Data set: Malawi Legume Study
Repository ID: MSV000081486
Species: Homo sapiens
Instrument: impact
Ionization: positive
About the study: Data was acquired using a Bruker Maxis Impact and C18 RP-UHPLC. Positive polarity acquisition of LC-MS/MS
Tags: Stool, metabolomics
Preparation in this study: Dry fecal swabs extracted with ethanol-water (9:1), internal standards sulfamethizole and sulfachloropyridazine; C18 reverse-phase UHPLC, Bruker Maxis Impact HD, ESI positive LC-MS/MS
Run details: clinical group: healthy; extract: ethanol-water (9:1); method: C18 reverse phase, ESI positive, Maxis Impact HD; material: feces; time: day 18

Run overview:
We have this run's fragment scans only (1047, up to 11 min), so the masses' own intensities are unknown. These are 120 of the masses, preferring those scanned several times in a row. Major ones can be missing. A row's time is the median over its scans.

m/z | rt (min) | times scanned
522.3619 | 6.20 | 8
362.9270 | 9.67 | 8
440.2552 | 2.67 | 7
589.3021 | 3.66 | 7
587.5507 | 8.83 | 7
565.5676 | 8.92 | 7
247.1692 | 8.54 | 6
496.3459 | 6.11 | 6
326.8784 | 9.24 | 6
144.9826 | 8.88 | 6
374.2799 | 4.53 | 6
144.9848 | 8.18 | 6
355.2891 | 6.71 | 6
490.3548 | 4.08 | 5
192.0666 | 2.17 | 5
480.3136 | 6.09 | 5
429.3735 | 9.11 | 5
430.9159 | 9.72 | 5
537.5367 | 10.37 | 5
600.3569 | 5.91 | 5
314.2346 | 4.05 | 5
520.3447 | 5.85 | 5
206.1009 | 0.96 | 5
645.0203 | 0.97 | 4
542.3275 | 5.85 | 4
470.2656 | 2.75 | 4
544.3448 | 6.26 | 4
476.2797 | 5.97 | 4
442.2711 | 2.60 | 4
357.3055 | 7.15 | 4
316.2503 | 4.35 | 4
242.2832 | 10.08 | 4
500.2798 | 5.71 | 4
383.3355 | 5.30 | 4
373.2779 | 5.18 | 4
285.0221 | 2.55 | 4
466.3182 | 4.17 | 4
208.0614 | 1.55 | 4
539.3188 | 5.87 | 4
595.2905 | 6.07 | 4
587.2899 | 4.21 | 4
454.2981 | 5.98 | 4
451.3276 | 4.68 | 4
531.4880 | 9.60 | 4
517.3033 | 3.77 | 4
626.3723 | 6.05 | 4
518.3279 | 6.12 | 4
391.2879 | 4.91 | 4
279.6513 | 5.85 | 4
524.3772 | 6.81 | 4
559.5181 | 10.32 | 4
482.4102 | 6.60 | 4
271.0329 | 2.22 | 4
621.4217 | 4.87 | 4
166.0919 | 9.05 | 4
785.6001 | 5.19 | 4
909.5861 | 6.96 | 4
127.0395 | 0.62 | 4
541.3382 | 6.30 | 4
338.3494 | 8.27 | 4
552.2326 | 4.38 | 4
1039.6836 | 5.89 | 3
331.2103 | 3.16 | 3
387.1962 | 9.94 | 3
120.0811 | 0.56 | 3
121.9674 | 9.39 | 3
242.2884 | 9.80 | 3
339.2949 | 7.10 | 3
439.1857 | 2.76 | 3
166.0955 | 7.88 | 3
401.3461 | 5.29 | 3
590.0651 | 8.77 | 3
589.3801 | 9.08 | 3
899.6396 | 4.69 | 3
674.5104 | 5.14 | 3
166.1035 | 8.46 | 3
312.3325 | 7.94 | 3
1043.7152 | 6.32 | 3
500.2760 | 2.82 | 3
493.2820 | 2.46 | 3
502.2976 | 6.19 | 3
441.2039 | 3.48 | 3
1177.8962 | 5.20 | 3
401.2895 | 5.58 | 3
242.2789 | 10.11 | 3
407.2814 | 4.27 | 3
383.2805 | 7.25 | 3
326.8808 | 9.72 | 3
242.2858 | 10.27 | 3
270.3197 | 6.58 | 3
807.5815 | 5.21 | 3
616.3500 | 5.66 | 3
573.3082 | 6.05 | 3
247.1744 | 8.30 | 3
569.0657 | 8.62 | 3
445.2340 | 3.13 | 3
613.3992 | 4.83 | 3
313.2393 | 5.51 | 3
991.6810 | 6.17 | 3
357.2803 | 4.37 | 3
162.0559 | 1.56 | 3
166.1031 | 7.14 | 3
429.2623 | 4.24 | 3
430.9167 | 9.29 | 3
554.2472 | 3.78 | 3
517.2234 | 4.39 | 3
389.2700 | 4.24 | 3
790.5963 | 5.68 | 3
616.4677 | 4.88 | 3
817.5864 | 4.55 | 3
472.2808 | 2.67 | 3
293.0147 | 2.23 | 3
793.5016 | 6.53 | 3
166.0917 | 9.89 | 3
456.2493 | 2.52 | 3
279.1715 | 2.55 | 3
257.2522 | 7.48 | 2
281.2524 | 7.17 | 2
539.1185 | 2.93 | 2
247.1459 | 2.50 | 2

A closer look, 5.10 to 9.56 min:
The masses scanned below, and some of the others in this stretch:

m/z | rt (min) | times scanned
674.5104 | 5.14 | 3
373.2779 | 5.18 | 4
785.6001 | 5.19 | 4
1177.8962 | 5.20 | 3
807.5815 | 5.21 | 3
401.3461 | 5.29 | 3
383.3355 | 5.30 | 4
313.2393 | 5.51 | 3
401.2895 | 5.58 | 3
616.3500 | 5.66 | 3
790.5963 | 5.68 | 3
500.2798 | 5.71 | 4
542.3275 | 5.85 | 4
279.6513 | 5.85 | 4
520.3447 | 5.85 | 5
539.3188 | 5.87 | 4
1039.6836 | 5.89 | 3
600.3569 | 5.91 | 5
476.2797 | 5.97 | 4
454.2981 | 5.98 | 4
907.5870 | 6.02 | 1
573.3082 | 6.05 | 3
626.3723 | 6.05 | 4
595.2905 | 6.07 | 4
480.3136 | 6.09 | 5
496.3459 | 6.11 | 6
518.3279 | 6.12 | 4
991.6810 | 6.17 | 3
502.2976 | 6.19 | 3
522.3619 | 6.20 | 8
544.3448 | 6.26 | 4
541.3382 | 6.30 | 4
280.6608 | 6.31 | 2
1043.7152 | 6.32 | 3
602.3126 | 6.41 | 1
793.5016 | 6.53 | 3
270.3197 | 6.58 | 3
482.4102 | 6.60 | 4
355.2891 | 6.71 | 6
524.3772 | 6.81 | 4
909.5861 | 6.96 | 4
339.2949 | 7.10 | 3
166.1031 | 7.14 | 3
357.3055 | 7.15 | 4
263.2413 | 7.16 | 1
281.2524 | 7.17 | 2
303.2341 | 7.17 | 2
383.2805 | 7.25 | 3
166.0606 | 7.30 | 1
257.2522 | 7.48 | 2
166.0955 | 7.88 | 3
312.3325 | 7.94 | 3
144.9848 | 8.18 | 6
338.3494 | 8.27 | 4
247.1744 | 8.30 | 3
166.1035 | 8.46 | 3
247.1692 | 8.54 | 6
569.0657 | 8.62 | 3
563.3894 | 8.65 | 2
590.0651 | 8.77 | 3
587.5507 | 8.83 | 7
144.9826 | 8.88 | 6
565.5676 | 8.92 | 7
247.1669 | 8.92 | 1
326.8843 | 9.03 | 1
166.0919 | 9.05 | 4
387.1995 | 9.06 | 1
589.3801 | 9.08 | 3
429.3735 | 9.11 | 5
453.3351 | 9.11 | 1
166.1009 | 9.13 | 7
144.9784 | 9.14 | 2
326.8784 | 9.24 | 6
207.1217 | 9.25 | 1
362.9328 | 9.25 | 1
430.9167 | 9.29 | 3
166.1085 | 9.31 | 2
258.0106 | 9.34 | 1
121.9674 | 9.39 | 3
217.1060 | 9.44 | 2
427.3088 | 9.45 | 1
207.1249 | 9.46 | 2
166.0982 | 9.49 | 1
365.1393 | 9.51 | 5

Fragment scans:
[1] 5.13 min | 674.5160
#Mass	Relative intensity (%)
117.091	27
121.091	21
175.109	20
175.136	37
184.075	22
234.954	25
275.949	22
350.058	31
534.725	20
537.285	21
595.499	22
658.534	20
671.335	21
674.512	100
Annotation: Level 4: C37H73NO7P+.
Assigned peaks: 117.091 C6H13O2+ | 184.075 C12H10NO+ | 674.512 precursor

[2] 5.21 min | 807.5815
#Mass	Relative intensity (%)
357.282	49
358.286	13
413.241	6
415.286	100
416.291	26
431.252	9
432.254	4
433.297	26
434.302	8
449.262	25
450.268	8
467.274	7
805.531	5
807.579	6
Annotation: Ion formula C48H80NaO8+; adduct and structure open. Likely class: Steroids and steroid derivatives.
Assigned peaks: 415.286 C26H39O4+ | 433.297 C26H41O5+ | 467.274 C27H40NaO5+ | 807.579 precursor

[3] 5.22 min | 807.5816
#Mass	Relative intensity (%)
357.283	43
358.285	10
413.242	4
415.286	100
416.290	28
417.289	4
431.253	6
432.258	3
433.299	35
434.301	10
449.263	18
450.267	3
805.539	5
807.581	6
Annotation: Ion formula C48H80NaO8+; adduct and structure open. Likely class: Steroids and steroid derivatives.
Assigned peaks: 415.286 C26H39O4+ | 431.253 C27H36NaO3+ | 433.299 C26H41O5+ | 449.263 C27H38NaO4+ | 807.581 precursor

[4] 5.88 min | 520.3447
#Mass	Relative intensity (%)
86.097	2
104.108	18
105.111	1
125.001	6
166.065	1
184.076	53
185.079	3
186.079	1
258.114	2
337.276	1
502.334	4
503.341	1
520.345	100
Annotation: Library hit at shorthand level: LPC 18:2 | C26H50NO7P | [M+H]+. (lysophosphatidylcholine).
Assigned peaks: 86.097 C5H12N+ | 104.108 C5H14NO+ | 166.065 C12H8N+ | 184.076 C12H10NO+ | 520.345 precursor

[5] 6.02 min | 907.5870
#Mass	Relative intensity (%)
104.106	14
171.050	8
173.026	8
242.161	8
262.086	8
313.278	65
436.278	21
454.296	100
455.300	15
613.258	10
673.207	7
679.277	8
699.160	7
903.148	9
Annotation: Ion formula probably C42H89N2O14P2+. A better scan would help confirm this.
Assigned peaks: 104.106 C5H14NO+ | 171.050 C4H11O7+ | 262.086 C17H12NO2+

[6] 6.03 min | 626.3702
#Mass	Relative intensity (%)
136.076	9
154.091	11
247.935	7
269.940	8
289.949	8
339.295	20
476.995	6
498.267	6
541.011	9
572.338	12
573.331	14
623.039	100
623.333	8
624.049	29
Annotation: Losses from the precursor: 3 H2O to 572.338. No confident formula. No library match.

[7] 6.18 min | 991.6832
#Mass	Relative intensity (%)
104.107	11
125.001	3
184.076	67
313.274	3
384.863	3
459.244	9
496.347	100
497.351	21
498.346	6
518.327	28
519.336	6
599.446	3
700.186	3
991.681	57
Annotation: Ion formula C48H101N2O14P2+; adduct and structure open. Likely class: Glycerophospholipids.
Assigned peaks: 104.107 C5H14NO+ | 184.076 C12H10NO+ | 991.681 precursor

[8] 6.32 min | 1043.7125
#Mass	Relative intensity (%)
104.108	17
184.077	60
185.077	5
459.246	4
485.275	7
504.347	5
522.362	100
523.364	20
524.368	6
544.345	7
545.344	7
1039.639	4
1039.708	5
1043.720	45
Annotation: Ion formula C52H105N2O14P2+; adduct and structure open.

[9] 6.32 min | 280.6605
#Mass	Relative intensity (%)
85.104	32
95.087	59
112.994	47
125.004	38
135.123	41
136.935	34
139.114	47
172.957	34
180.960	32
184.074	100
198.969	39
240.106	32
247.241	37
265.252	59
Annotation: No confident formula. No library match.

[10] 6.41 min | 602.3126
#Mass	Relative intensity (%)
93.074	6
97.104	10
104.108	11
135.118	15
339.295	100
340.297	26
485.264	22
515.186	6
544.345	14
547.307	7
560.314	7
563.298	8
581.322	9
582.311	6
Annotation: By mass alone: 135.118 C10H15+, 104.108 C5H14NO+. No confident formula. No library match.

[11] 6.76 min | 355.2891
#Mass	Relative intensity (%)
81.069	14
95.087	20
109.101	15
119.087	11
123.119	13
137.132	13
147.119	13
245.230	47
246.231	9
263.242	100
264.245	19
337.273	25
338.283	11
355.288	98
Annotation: By mass alone: 137.132 C10H17+, 109.101 C8H13+, 95.087 C7H11+. No confident formula. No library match.

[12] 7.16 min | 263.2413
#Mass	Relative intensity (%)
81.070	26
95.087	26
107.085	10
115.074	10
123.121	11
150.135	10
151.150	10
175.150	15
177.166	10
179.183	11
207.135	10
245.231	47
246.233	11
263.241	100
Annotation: Losses from the precursor: H2O to 245.231. No confident formula. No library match.

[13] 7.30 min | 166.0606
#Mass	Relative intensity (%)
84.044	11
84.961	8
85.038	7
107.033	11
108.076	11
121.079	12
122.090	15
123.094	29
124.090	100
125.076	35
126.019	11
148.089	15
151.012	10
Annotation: By mass alone: 84.044 C4H6NO+. No confident formula. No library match.

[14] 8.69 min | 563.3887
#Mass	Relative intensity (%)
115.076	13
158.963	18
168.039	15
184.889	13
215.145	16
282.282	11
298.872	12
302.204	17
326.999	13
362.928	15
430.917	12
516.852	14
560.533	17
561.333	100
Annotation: By mass alone: 168.039 C6H6N3O3+, 115.076 C6H11O2+. No confident formula. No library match.

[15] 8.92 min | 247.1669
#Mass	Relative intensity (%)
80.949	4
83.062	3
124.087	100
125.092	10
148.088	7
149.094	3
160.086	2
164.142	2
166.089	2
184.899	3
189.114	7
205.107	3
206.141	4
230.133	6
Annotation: Ion formula probably C12H19N6+. A better scan would help confirm this.
Assigned peaks: 124.087 C6H10N3+ (C6H9N3 lost) | 148.088 C8H10N3+ (C4H9N3 lost) | 189.114 C10H13N4+ (C2H6N2 lost)

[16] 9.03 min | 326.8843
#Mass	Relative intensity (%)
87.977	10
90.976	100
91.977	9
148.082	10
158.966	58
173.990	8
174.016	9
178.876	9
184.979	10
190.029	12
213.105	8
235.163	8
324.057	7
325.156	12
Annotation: Likely inorganic or metal-containing ion. A better scan would help confirm this.

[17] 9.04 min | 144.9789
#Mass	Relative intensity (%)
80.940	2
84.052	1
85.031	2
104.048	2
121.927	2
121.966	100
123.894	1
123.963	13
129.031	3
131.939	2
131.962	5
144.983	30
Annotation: Likely inorganic or metal-containing ion.

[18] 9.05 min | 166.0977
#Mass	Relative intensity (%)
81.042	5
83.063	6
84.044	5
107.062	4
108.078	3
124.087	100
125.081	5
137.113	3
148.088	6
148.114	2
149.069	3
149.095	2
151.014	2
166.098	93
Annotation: C8H12N3O+; most likely C8H11N3O as [M+H]+. No structure assigned. A better scan would help confirm this.
Ranked candidates for C8H11N3O [M+H]+: N-(2,5-dimethylpyrimidin-4-yl)acetamide, CC(=O)Nc1nc(C)ncc1C (in silico), p=0.07 | CC(=O)Nc1cnc(C)nc1C (in silico), p=0.03 | CC(=O)Nc1nc(C)cnc1C (in silico), p=0.03 | none of these, p=0.87
Assigned peaks: 84.044 C4H6NO+ (C4H6N2 lost) | 124.087 C6H10N3+ (C2H2O lost) | 148.088 C8H10N3+ (H2O lost) | 166.098 precursor

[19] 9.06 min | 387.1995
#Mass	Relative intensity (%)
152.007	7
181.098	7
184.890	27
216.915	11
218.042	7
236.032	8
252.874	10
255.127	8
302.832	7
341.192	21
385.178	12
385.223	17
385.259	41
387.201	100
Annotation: Losses from the precursor: CH2O2 to 341.192. No confident formula. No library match.

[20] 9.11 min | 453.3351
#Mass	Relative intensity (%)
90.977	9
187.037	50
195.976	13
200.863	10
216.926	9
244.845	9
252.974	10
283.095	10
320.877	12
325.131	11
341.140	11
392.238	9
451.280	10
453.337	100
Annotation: Ion formula probably C30H45O3+. A better scan would help confirm this. Much of the strong signal is not assigned to this ion.

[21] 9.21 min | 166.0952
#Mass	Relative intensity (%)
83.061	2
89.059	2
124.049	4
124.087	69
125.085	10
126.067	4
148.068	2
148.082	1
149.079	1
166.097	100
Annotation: C8H12N3O+; most likely C8H11N3O as [M+H]+. No structure assigned.
Ranked candidates for C8H11N3O [M+H]+: CC(=O)Nc1ccc(C)c(N)n1 (in silico), p=0.08 | CC(=O)Nc1cc(C)cc(N)n1 (in silico), p=0.04 | CC(=O)Nc1nc(N)ccc1C (in silico), p=0.03 | none of these, p=0.85
Assigned peaks: 124.087 C6H10N3+ (C2H2O lost) | 126.067 C5H8N3O+ (C3H4 lost) | 166.097 precursor

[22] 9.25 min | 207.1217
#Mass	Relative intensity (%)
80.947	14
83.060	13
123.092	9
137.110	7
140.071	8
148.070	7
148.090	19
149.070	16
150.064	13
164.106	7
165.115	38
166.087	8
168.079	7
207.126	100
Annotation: By mass alone: 123.092 C7H11N2+. No confident formula. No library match.

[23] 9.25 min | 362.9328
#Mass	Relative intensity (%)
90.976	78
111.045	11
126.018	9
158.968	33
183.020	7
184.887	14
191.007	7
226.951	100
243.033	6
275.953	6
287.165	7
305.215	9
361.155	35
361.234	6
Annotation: Likely inorganic or metal-containing ion.

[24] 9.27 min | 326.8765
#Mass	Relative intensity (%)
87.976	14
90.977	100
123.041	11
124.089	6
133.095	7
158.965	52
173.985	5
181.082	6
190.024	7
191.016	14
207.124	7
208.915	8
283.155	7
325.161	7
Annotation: Probably not a sample metabolite as such: salt cluster ion, C2H4O4Cl2F3Na3K+. A better scan would help confirm this.

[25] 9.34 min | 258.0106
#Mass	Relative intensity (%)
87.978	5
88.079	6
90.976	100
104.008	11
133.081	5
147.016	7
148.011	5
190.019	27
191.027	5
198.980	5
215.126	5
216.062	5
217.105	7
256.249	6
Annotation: Likely inorganic or metal-containing ion. A better scan would help confirm this.

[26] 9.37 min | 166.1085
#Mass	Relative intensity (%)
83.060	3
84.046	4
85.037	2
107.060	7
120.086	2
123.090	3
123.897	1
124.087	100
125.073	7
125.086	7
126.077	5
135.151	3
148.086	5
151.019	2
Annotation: No confident formula. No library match.

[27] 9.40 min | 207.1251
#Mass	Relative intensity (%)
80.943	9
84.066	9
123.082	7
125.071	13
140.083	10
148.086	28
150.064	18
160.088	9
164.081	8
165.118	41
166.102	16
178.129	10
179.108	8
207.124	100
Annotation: Ion formula C10H15N4O+; adduct and structure open. A better scan would help confirm this.

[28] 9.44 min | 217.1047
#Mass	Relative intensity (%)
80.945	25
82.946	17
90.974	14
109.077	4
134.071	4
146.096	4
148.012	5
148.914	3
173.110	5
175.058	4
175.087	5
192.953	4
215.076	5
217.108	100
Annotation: Likely inorganic or metal-containing ion.

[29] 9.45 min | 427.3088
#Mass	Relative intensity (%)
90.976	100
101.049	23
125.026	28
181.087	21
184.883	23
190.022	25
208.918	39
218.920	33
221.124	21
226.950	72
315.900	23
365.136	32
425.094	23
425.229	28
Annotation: No confident formula. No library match.

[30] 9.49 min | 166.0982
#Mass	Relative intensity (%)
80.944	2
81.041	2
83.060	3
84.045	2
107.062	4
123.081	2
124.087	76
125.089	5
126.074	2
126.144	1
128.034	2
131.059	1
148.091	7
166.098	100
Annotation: C8H12N3O+; most likely C8H11N3O as [M+H]+. No structure assigned. A better scan would help confirm this.
Assigned peaks: 124.087 C6H10N3+ (C2H2O lost) | 166.098 precursor

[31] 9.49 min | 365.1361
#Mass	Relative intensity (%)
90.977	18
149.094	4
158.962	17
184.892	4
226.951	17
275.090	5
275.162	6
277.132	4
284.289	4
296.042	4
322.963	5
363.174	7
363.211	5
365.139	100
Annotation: Ion formula probably C20H22NaO5+. A better scan would help confirm this.

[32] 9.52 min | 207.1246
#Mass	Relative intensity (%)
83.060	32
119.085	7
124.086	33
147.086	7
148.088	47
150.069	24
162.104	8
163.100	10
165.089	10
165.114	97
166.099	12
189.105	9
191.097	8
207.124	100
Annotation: Ion formula C10H15N4O+; adduct and structure open.
Assigned peaks: 83.060 C4H7N2+ (C6H8N2O lost) | 124.086 C6H10N3+ (C4H5NO lost) | 148.088 C8H10N3+ (C2H5NO lost) | 165.114 C8H13N4+ (C2H2O lost) | 207.124 precursor

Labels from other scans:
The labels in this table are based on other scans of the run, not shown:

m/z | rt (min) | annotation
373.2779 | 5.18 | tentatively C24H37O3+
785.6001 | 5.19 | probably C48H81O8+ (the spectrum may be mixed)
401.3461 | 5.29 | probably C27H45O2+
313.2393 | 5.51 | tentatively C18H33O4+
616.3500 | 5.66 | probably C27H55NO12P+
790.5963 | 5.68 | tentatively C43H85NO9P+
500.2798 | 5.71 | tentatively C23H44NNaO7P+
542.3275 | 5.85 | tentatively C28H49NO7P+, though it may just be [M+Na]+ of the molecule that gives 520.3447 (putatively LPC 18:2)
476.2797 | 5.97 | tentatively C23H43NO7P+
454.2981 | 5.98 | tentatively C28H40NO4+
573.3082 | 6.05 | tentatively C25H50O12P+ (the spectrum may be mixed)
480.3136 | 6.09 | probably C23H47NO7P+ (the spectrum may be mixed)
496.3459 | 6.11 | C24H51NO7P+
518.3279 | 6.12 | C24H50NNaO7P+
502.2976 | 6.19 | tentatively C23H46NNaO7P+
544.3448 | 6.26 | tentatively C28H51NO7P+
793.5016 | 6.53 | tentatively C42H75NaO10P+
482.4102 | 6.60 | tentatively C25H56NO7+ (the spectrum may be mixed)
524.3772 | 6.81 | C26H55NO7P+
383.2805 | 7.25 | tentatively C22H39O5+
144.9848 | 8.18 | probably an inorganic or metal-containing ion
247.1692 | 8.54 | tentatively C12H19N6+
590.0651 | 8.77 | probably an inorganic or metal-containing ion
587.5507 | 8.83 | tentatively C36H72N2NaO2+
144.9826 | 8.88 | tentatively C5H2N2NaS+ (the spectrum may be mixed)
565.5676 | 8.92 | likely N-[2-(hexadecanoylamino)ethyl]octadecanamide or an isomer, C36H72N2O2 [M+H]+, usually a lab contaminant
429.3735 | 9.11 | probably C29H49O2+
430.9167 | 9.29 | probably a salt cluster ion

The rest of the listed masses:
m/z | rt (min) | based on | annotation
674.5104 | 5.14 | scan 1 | C37H73NO7P+
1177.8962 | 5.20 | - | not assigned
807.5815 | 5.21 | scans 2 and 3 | C48H80NaO8+
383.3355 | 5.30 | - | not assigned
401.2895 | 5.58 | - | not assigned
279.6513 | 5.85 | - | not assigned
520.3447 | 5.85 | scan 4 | putatively LPC 18:2, C26H50NO7P [M+H]+
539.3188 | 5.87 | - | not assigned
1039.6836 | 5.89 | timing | probably [2M+H]+ of the molecule that gives 520.3447 (putatively LPC 18:2)
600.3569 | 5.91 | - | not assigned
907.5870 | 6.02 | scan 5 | tentatively C42H89N2O14P2+
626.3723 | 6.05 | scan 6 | not assigned
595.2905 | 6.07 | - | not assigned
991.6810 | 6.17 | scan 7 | C48H101N2O14P2+
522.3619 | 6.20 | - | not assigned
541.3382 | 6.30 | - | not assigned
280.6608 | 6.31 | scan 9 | not assigned
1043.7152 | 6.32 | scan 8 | probably C52H105N2O14P2+
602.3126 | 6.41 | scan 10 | not assigned
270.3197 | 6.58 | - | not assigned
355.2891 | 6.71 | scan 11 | not assigned
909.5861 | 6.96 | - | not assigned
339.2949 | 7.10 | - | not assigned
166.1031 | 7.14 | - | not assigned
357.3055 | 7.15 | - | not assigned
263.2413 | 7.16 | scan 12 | not assigned
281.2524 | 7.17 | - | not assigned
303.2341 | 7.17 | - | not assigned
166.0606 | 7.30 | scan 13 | not assigned
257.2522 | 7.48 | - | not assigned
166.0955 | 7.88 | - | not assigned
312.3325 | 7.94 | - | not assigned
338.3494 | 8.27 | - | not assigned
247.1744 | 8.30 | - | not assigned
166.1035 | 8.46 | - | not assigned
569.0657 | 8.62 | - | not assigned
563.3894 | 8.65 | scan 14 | not assigned
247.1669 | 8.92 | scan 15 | tentatively C12H19N6+
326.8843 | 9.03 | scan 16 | probably an inorganic or metal-containing ion
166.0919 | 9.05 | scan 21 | probably C8H11N3O [M+H]+
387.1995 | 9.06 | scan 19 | not assigned
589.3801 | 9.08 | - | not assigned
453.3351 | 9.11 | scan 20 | tentatively C30H45O3+ (the spectrum may be mixed)
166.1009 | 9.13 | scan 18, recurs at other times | probably C8H11N3O [M+H]+ (perhaps background, or a peak's tail)
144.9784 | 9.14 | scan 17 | probably an inorganic or metal-containing ion
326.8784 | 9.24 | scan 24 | probably a salt cluster ion
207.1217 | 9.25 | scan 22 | not assigned
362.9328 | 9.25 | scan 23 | probably an inorganic or metal-containing ion
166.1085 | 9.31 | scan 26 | not assigned
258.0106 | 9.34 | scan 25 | probably an inorganic or metal-containing ion
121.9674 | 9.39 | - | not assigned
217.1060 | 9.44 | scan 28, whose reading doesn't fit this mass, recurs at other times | not assigned (perhaps background, or a peak's tail)
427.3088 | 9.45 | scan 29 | not assigned
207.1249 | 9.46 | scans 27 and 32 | probably C10H15N4O+
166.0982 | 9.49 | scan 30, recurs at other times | probably C8H11N3O [M+H]+ (perhaps background, or a peak's tail)
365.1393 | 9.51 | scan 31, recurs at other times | tentatively C20H22NaO5+ (perhaps background, or a peak's tail)

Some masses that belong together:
- At 5.85 min, 2 masses probably come from one molecule, putatively LPC 18:2 (C26H50NO7P): 520.3447 [M+H]+ and 1039.6836 [2M+H]+.